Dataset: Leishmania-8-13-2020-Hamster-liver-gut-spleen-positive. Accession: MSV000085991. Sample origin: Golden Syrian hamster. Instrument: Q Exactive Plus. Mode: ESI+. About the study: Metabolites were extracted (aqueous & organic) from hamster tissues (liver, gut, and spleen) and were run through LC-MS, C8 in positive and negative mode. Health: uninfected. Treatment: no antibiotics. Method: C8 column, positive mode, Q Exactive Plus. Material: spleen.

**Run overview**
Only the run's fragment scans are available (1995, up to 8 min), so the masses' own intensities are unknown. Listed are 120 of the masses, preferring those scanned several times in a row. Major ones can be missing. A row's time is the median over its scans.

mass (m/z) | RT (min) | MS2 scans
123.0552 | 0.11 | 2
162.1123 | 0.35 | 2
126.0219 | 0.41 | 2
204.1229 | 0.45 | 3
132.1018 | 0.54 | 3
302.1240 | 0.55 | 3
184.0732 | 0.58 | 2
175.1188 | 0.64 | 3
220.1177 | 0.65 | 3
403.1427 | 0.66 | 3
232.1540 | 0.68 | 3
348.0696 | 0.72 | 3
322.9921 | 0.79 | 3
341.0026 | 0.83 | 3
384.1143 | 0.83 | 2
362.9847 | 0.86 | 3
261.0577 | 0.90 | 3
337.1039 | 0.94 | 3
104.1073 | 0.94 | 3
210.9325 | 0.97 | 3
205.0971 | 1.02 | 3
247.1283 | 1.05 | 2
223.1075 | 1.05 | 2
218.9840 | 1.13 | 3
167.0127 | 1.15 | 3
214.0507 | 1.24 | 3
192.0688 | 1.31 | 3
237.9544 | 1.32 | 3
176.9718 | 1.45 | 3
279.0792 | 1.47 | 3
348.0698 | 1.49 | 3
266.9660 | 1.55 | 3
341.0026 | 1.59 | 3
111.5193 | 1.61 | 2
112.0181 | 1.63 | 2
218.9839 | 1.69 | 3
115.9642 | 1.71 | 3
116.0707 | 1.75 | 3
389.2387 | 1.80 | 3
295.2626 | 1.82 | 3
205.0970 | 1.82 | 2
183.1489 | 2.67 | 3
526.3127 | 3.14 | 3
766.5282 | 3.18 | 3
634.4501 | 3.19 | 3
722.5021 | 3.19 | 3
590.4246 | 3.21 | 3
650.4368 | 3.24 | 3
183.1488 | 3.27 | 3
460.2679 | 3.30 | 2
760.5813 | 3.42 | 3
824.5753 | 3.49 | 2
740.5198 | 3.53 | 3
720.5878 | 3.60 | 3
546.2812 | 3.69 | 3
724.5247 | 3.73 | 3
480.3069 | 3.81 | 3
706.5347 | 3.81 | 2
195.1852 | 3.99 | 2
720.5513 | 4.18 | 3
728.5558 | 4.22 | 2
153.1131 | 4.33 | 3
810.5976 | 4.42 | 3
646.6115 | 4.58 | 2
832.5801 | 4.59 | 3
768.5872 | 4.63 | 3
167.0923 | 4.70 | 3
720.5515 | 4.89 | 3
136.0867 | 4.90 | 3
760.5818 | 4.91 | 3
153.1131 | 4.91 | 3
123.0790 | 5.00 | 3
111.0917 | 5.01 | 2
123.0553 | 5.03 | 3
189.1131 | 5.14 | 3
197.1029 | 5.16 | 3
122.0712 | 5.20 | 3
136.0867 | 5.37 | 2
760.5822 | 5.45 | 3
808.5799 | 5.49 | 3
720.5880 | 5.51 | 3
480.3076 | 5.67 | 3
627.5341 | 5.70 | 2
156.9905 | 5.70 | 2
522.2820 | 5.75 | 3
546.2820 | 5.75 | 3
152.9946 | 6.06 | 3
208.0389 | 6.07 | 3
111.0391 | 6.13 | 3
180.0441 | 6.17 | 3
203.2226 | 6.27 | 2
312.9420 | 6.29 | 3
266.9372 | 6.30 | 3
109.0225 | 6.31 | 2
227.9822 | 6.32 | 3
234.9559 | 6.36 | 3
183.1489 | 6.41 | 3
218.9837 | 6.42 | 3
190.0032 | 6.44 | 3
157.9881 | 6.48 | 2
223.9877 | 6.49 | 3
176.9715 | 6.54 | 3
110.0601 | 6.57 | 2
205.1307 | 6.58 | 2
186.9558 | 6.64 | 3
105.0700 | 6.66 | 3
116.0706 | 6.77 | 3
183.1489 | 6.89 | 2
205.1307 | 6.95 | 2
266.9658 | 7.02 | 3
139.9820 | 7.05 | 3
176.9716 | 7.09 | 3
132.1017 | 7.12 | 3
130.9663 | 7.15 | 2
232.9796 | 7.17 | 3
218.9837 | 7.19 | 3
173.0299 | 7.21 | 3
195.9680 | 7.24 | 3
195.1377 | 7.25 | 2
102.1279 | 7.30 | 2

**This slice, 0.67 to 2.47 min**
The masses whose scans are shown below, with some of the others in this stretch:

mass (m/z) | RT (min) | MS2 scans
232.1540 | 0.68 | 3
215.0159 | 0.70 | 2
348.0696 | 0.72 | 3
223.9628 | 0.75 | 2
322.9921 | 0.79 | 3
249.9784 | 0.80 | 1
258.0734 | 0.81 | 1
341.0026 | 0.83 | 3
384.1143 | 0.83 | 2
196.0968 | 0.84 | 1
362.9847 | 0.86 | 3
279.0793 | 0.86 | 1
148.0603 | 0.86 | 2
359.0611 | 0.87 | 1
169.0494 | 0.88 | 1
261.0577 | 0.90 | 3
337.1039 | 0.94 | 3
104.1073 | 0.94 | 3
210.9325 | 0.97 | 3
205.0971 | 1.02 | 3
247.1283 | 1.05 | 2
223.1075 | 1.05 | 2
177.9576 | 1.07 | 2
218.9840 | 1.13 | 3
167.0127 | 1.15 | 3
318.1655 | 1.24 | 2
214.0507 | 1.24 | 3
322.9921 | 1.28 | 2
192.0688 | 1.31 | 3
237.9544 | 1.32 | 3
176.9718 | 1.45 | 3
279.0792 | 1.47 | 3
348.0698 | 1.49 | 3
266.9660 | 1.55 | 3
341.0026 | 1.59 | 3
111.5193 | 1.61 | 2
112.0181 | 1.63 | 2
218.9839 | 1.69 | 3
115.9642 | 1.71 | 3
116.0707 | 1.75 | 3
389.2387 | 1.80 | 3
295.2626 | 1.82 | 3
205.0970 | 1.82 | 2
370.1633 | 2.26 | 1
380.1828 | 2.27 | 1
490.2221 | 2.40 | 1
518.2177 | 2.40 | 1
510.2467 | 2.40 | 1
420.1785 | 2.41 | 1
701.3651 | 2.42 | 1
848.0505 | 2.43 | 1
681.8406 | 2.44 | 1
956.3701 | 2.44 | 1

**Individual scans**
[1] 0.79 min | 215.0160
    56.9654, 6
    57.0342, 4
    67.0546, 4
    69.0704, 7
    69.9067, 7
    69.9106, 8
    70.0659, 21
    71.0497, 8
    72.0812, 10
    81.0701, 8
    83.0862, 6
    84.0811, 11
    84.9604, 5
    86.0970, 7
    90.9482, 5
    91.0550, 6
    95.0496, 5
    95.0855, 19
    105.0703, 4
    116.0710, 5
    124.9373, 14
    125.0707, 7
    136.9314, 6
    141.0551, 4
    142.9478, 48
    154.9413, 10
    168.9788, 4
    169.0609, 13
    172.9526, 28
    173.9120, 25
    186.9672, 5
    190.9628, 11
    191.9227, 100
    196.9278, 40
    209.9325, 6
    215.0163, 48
Unassigned.

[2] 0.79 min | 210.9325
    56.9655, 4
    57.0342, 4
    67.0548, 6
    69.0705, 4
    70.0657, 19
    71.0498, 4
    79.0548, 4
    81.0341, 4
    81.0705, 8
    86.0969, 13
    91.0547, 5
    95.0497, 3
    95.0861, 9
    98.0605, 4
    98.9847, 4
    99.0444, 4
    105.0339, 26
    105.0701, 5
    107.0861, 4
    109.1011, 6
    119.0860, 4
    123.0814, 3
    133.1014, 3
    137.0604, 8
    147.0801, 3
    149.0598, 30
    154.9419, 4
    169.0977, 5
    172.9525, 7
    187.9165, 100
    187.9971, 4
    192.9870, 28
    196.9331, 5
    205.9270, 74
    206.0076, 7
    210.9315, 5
Not annotated.

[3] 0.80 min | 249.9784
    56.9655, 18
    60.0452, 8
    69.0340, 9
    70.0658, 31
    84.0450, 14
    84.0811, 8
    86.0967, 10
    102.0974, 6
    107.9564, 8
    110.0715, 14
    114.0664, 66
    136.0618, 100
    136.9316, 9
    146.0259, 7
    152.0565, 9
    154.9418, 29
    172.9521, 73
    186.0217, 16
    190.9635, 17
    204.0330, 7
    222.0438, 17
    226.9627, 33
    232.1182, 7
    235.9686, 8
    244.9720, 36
Unknown.

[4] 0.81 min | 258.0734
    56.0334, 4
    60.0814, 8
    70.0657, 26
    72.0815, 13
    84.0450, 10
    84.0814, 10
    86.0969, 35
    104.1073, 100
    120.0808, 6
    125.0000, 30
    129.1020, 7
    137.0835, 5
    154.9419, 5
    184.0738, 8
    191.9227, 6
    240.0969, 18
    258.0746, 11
Likely pantothenic acid, CC(C)(CO)C(O)C(=O)NCCC(=O)O (C9H17NO5, [M+K]+). This ion alone may not settle the call. Estimated probability 0.77.
Assigned peaks: m/z 258.0746 precursor; m/z 125.0000 C4H6KO2+; m/z 120.0808 C8H10N+; m/z 104.1073 C5H14NO+; m/z 86.0969 C5H12N+; m/z 84.0814 C5H10N+; m/z 84.0450 C4H6NO+; m/z 72.0815 C4H10N+; m/z 70.0657 C4H8N+; m/z 60.0814 C3H10N+

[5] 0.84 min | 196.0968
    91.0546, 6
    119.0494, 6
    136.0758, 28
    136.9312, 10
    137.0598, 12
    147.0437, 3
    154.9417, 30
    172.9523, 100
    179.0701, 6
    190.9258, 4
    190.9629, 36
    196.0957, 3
Composition C10H14NO3+; not identified further. Some main peaks are unassigned, so the spectrum may be mixed.

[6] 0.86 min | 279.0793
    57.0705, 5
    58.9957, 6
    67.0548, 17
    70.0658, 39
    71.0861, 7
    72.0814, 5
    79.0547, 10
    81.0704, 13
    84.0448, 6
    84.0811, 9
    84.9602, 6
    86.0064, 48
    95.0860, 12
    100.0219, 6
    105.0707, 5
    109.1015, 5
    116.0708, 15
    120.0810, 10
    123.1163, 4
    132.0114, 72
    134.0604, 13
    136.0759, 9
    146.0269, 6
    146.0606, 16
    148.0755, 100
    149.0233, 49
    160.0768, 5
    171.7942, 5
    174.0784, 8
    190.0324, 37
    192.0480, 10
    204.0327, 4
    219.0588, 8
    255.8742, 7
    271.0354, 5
Likely O=C(O)C1CSC(Cc2c[nH]c3ccc(O)cc23)N1 (C13H14N2O3S, [M+H]+). Estimated probability 0.70. Class: Carboxylic acids and derivatives.
Candidates for C13H14N2O3S [M+H]+, with the chance of each: O=C(O)C1CSC(Cc2c[nH]c3ccc(O)cc23)N1 0.70; none of these 0.30
Assigned peaks: m/z 219.0588 C11H11N2OS+; m/z 192.0480 C10H10NOS+; m/z 190.0324 C10H8NOS+; m/z 160.0768 C10H10NO+; m/z 149.0233 C8H5O3+; m/z 148.0755 C9H10NO+ (*Cc1c[nH]c2ccc(O)cc12); m/z 146.0606 C9H8NO+ (*Cc1c[nH]c2ccc(O)cc12); m/z 146.0269 C5H8NO2S+ (*CC1NC(C(=O)O)CS1); m/z 136.0759 C8H10NO+; m/z 134.0604 C8H8NO+ (*c1c[nH]c2ccc(O)cc12); m/z 132.0114 C4H6NO2S+ (*C1NC(C(=O)O)CS1); m/z 120.0810 C8H10N+; m/z 116.0708 C5H10NO2+; m/z 105.0707 C8H9+; m/z 100.0219 C4H6NS+; m/z 95.0860 C7H11+; m/z 86.0064 C3H4NS+; m/z 84.0811 C5H10N+; m/z 84.0448 C4H6NO+; m/z 81.0704 C6H9+; m/z 79.0547 C6H7+; m/z 72.0814 C4H10N+; m/z 71.0861 C5H11+; m/z 70.0658 C4H8N+; m/z 67.0548 C5H7+; m/z 58.9957 C2H3S+; m/z 57.0705 C4H9+

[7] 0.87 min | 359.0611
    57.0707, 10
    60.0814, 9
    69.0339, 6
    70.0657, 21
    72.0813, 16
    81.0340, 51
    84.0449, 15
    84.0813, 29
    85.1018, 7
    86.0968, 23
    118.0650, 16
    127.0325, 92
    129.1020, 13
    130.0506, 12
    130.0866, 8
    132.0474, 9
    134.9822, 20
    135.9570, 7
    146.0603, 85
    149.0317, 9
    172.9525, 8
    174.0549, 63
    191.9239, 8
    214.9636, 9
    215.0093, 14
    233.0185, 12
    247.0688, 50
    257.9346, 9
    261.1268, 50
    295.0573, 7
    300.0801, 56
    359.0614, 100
Ion formula probably C11H17N2NaO8P+. Estimated probability 0.69.
Candidates for C11H17N2O8P [M+Na]+, with the chance of each: COP(=O)(O)OC1CC(n2cc(C)c(=O)[nH]c2=O)OC1CO 0.08; Cc1cn(C2CC(O)C(C)(OCP(=O)(O)O)O2)c(=O)[nH]c1=O 0.03; none of these 0.89
Assigned peaks: m/z 359.0614 precursor; m/z 174.0549 C10H8NO2+; m/z 149.0317 C5H6N2NaO2+; m/z 146.0603 C9H8NO+; m/z 134.9822 CH5NaO4P+; m/z 130.0866 C6H12NO2+; m/z 130.0506 C5H8NO3+; m/z 129.1020 C6H13N2O+; m/z 118.0650 C8H8N+; m/z 86.0968 C5H12N+; m/z 85.1018 C6H13+; m/z 84.0813 C5H10N+; m/z 84.0449 C4H6NO+; m/z 81.0340 C5H5O+; m/z 72.0813 C4H10N+; m/z 70.0657 C4H8N+; m/z 69.0339 C4H5O+; m/z 60.0814 C3H10N+; m/z 57.0707 C4H9+

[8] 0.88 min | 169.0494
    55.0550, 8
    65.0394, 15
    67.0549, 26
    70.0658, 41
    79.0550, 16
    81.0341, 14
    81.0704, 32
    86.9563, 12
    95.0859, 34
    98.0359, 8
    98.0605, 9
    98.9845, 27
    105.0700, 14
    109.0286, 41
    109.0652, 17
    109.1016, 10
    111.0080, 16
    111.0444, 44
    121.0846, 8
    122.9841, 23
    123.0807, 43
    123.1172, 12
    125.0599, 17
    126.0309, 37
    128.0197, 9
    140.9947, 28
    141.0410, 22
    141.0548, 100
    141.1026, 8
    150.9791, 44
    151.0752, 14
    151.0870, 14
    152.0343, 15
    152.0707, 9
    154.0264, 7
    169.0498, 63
Precursor loses CO to 141.0548, CO2 to 125.0599, C2H4O2 to 109.0286. By mass alone: 111.0080 C5H3O3+, 109.0652 C7H9O+, 81.0704 C6H9+, 81.0341 C5H5O+, 79.0550 C6H7+, 67.0549 C5H7+, 65.0394 C5H5+, 55.0550 C4H7+.

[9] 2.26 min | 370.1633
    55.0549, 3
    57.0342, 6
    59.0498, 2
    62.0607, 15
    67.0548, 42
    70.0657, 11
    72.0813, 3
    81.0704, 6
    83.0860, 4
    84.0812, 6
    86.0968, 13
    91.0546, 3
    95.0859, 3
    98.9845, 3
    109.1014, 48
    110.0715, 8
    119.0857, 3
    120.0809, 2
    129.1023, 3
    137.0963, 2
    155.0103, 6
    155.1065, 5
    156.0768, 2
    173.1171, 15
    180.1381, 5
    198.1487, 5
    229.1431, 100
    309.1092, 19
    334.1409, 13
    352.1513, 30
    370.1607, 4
A weak lead: LPE 9:1;O, C14H28NO8P, [M+H]+. Estimated probability 0.94.
Assigned peaks: m/z 370.1607 precursor; m/z 352.1513 C14H27NO7P+; m/z 334.1409 C14H25NO6P+; m/z 309.1092 C12H22O7P+; m/z 229.1431 C12H21O4+; m/z 198.1487 C11H20NO2+; m/z 180.1381 C11H18NO+; m/z 173.1171 C9H17O3+; m/z 155.1065 C9H15O2+; m/z 155.0103 C3H8O5P+; m/z 109.1014 C8H13+; m/z 86.0968 C5H12N+; m/z 84.0812 C5H10N+; m/z 81.0704 C6H9+; m/z 70.0657 C4H8N+; m/z 67.0548 C5H7+; m/z 62.0607 C2H8NO+; m/z 57.0342 C3H5O+

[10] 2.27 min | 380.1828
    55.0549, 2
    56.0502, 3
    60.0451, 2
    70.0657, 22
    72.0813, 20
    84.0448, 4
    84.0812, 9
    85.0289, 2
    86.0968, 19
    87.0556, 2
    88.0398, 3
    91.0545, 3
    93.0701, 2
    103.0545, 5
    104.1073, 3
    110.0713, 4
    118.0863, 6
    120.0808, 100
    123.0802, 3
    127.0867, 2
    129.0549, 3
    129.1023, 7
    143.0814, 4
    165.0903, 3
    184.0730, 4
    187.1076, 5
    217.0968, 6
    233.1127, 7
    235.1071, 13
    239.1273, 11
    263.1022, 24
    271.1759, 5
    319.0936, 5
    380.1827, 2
[M+H]+ of C18H25N3O6; a weak lead is Phe-Asp-Val, CC(C)C(NC(=O)C(CC(=O)O)NC(=O)C(N)Cc1ccccc1)C(=O)O or something close to it. A better scan would help confirm this. Estimated probability 0.58.
Assigned peaks: m/z 380.1827 precursor; m/z 263.1022 C13H15N2O4+; m/z 235.1071 C12H15N2O3+; m/z 233.1127 C9H17N2O5+; m/z 217.0968 C12H13N2O2+; m/z 187.1076 C8H15N2O3+; m/z 129.1023 C6H13N2O+; m/z 120.0808 C8H10N+; m/z 118.0863 C5H12NO2+; m/z 110.0713 C5H8N3+; m/z 103.0545 C8H7+; m/z 86.0968 C5H12N+; m/z 84.0812 C5H10N+; m/z 84.0448 C4H6NO+; m/z 72.0813 C4H10N+; m/z 70.0657 C4H8N+

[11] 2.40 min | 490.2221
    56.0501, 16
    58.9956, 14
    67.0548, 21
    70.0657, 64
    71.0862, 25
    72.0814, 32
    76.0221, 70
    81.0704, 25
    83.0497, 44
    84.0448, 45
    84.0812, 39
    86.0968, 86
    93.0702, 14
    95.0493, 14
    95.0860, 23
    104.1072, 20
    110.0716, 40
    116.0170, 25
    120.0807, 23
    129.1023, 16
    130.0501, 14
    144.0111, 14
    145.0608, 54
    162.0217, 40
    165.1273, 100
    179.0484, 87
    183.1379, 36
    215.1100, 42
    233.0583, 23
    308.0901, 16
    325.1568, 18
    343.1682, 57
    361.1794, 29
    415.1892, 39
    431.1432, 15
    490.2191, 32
C21H36N3O8S+; most likely C21H35N3O8S as [M+H]+. No structure assigned. Estimated probability 0.76. Class: Carboxylic acids and derivatives.
Assigned peaks: m/z 490.2191 precursor; m/z 415.1892 C19H31N2O6S+; m/z 361.1794 C16H29N2O5S+; m/z 343.1682 C16H27N2O4S+; m/z 325.1568 C19H21N2O3+; m/z 308.0901 C10H18N3O6S+; m/z 233.0583 C8H13N2O4S+; m/z 215.1100 C11H19O2S+; m/z 183.1379 C11H19O2+; m/z 179.0484 C5H11N2O3S+; m/z 165.1273 C11H17O+; m/z 145.0608 C5H9N2O3+; m/z 144.0111 C5H6NO2S+; m/z 130.0501 C5H8NO3+; m/z 129.1023 C6H13N2O+; m/z 120.0807 C8H10N+; m/z 116.0170 C4H6NOS+; m/z 110.0716 C5H8N3+; m/z 104.1072 C5H14NO+; m/z 95.0860 C7H11+; m/z 95.0493 C6H7O+; m/z 93.0702 C7H9+; m/z 86.0968 C5H12N+; m/z 84.0812 C5H10N+; m/z 84.0448 C4H6NO+; m/z 83.0497 C5H7O+; m/z 81.0704 C6H9+; m/z 76.0221 C2H6NS+; m/z 72.0814 C4H10N+; m/z 71.0862 C5H11+; m/z 70.0657 C4H8N+; m/z 67.0548 C5H7+; m/z 58.9956 C2H3S+; m/z 56.0501 C3H6N+

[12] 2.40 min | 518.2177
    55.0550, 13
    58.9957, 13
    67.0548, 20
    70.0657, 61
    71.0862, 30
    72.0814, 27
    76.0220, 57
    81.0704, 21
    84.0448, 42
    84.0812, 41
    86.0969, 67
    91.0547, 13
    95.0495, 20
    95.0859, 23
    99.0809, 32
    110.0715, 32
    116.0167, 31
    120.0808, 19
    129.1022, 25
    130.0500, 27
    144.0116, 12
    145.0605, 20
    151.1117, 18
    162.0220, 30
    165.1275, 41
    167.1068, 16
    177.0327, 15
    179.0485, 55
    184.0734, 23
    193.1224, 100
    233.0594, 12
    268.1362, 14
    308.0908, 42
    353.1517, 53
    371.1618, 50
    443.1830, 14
Composition C22H36N3O9S+; not identified further. Estimated probability 0.92. Class: Carboxylic acids and derivatives. A better scan would help confirm this.
Assigned peaks: m/z 371.1618 C20H23N2O5+; m/z 353.1517 C20H21N2O4+; m/z 308.0908 C10H18N3O6S+; m/z 268.1362 C14H22NO2S+; m/z 193.1224 C12H17O2+; m/z 179.0485 C5H11N2O3S+; m/z 177.0327 C5H9N2O3S+; m/z 167.1068 C10H15O2+; m/z 165.1275 C11H17O+; m/z 162.0220 C5H8NO3S+; m/z 151.1117 C10H15O+; m/z 145.0605 C5H9N2O3+; m/z 144.0116 C5H6NO2S+; m/z 130.0500 C5H8NO3+; m/z 129.1022 C6H13N2O+; m/z 120.0808 C8H10N+; m/z 116.0167 C4H6NOS+; m/z 110.0715 C5H8N3+; m/z 99.0809 C6H11O+; m/z 95.0859 C7H11+; m/z 95.0495 C6H7O+; m/z 91.0547 C7H7+; m/z 86.0969 C5H12N+; m/z 84.0812 C5H10N+; m/z 84.0448 C4H6NO+; m/z 81.0704 C6H9+; m/z 76.0220 C2H6NS+; m/z 72.0814 C4H10N+; m/z 71.0862 C5H11+; m/z 70.0657 C4H8N+; m/z 67.0548 C5H7+; m/z 58.9957 C2H3S+; m/z 55.0550 C4H7+

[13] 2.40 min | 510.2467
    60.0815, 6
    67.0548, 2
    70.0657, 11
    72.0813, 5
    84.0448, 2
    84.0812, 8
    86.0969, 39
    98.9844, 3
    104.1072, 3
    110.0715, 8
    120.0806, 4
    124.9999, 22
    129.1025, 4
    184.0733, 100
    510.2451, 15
By mass alone: 86.0969 C5H12N+, 84.0812 C5H10N+, 70.0657 C4H8N+, 60.0815 C3H10N+.

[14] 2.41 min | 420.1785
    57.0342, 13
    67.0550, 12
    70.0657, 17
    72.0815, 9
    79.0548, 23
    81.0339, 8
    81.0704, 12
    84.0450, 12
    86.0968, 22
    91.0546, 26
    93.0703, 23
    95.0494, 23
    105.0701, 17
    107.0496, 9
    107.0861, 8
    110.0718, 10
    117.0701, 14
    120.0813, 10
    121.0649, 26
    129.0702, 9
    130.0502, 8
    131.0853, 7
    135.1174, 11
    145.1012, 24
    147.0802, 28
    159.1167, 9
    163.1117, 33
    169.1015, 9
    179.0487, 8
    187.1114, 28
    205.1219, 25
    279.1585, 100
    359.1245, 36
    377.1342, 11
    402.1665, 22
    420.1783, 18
By mass alone: 169.1015 C13H13+, 159.1167 C12H15+, 145.1012 C11H13+, 135.1174 C10H15+, 131.0853 C10H11+, 130.0502 C5H8NO3+, 129.0702 C10H9+, 120.0813 C8H10N+, 117.0701 C9H9+, 107.0861 C8H11+, 107.0496 C7H7O+, 105.0701 C8H9+, 93.0703 C7H9+, 91.0546 C7H7+, 86.0968 C5H12N+, 84.0450 C4H6NO+, 81.0704 C6H9+, 81.0339 C5H5O+, 79.0548 C6H7+, 72.0815 C4H10N+, 70.0657 C4H8N+, 67.0550 C5H7+, 57.0342 C3H5O+.

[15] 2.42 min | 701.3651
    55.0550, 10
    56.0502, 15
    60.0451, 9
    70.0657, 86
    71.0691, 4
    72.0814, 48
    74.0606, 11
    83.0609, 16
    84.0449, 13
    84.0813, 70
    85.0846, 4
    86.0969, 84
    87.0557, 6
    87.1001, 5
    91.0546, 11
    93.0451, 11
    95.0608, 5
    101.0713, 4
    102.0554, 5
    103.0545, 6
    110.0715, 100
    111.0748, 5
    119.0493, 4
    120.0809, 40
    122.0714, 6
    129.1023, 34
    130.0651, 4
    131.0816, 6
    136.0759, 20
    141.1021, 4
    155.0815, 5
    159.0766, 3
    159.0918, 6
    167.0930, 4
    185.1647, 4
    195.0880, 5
Tentative formulas, best first: C41H48F3N4O3+, score 0.50. By mass alone: 159.0918 C10H11N2+, 131.0816 C5H11N2O2+, 122.0714 C6H8N3+, 120.0809 C8H10N+, 103.0545 C8H7+, 95.0608 C5H7N2+, 93.0451 C5H5N2+, 91.0546 C7H7+, 87.0557 C3H7N2O+, 86.0969 C5H12N+, 84.0813 C5H10N+, 84.0449 C4H6NO+, 83.0609 C4H7N2+, 74.0606 C3H8NO+, 72.0814 C4H10N+, 70.0657 C4H8N+, 60.0451 C2H6NO+, 56.0502 C3H6N+, 55.0550 C4H7+.

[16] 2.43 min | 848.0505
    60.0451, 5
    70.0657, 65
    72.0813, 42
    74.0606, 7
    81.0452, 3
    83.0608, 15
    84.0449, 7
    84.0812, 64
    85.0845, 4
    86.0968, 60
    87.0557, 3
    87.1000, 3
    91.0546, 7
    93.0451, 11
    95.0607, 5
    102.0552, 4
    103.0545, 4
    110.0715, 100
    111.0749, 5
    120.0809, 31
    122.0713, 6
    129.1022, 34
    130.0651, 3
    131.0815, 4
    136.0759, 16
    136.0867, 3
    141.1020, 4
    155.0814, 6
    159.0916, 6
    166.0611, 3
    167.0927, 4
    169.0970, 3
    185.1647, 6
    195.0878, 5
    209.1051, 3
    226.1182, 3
By mass alone: 159.0916 C10H11N2+, 122.0713 C6H8N3+, 120.0809 C8H10N+, 95.0607 C5H7N2+, 93.0451 C5H5N2+, 91.0546 C7H7+, 86.0968 C5H12N+, 84.0812 C5H10N+, 84.0449 C4H6NO+, 83.0608 C4H7N2+, 74.0606 C3H8NO+, 72.0813 C4H10N+, 70.0657 C4H8N+, 60.0451 C2H6NO+.

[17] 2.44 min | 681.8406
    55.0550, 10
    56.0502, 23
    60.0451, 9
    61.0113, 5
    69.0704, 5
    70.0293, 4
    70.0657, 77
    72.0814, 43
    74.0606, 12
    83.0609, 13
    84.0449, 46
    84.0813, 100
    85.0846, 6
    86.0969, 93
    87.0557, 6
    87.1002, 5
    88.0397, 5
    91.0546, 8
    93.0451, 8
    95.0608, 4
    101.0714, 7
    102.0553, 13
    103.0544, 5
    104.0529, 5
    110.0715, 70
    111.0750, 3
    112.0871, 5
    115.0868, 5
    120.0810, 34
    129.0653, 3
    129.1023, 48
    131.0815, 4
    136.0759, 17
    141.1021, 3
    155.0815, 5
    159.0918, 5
By mass alone: 120.0810 C8H10N+, 102.0553 C4H8NO2+, 101.0714 C4H9N2O+, 93.0451 C5H5N2+, 91.0546 C7H7+, 87.0557 C3H7N2O+, 86.0969 C5H12N+, 84.0813 C5H10N+, 84.0449 C4H6NO+, 83.0609 C4H7N2+, 74.0606 C3H8NO+, 72.0814 C4H10N+, 70.0657 C4H8N+, 69.0704 C5H9+, 60.0451 C2H6NO+, 56.0502 C3H6N+, 55.0550 C4H7+.

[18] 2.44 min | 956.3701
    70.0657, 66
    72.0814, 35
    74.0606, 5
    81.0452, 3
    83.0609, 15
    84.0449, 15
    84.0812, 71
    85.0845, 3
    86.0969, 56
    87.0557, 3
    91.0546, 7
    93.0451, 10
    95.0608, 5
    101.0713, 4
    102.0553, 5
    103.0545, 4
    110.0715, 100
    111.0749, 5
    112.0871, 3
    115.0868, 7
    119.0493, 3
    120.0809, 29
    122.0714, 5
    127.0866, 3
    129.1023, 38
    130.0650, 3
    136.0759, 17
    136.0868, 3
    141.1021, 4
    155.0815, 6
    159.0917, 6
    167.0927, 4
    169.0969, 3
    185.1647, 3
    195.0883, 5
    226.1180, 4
By mass alone: 159.0917 C10H11N2+, 122.0714 C6H8N3+, 120.0809 C8H10N+, 115.0868 C5H11N2O+, 102.0553 C4H8NO2+, 95.0608 C5H7N2+, 93.0451 C5H5N2+, 91.0546 C7H7+, 86.0969 C5H12N+, 84.0812 C5H10N+, 84.0449 C4H6NO+, 83.0609 C4H7N2+, 74.0606 C3H8NO+, 72.0814 C4H10N+, 70.0657 C4H8N+.

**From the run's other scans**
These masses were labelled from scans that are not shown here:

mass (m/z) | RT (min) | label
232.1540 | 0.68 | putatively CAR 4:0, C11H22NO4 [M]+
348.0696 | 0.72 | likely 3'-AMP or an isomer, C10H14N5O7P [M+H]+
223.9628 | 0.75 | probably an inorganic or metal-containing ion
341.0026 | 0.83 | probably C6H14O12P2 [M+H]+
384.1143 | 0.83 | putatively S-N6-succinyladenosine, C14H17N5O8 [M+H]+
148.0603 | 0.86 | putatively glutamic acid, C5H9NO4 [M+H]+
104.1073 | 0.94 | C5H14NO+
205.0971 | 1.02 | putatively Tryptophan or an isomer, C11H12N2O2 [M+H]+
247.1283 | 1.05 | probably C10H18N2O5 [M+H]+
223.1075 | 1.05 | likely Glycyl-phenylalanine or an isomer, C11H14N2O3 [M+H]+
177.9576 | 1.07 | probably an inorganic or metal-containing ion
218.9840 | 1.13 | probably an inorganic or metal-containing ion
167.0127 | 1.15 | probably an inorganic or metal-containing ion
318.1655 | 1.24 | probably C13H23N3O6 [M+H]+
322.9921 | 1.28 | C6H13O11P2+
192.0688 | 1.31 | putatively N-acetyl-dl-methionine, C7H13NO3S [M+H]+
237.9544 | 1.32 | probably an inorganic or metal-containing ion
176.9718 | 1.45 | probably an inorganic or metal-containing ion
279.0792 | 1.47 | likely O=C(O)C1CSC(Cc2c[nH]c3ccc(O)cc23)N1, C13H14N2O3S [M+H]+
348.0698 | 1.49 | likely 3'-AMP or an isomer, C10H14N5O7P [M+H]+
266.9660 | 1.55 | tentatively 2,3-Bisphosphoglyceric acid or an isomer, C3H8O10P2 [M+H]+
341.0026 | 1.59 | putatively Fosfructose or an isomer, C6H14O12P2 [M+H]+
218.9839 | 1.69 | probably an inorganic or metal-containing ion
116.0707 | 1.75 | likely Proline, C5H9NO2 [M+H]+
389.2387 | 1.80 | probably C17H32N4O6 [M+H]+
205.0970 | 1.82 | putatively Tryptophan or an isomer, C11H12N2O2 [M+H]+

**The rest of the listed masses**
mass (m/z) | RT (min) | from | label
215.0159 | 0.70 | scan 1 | unknown
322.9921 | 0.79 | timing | probably [M+H-H2O]+ of the molecule that gives 341.0026 (C6H14O12P2)
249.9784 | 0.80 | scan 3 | unknown
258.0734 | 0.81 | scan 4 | likely pantothenic acid, C9H17NO5 [M+K]+
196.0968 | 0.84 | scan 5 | probably C10H14NO3+ (the spectrum may be mixed)
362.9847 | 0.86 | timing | probably [M+Na]+ of the molecule that gives 341.0026 (C6H14O12P2)
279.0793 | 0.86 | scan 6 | likely O=C(O)C1CSC(Cc2c[nH]c3ccc(O)cc23)N1, C13H14N2O3S [M+H]+
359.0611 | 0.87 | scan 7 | tentatively C11H17N2NaO8P+
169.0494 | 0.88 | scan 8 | unknown
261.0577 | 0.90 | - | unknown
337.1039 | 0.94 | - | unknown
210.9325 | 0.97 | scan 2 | unknown
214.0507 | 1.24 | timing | probably [M+Na]+ of the molecule that gives 192.0688 (putatively N-acetyl-dl-methionine)
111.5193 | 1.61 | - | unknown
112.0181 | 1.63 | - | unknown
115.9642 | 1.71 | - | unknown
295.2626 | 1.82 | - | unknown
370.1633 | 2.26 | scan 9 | tentatively LPE 9:1;O, C14H28NO8P [M+H]+
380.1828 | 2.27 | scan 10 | tentatively Phe-Asp-Val or an isomer, C18H25N3O6 [M+H]+
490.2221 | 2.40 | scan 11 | probably C21H35N3O8S [M+H]+
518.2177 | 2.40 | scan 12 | probably C22H36N3O9S+
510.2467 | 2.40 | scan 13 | unknown
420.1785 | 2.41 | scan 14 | unknown
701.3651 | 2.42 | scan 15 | unknown
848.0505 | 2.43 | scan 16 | unknown
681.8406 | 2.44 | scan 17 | unknown
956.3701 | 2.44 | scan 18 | unknown

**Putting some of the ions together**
- At 0.83 min, 3 masses probably come from one molecule, C6H14O12P2: 341.0026 [M+H]+, 362.9847 [M+Na]+ and 322.9921 [M+H-H2O]+.
- At 1.31 min, 2 masses probably come from one molecule, putatively N-acetyl-dl-methionine (C7H13NO3S): 192.0688 [M+H]+ and 214.0507 [M+Na]+.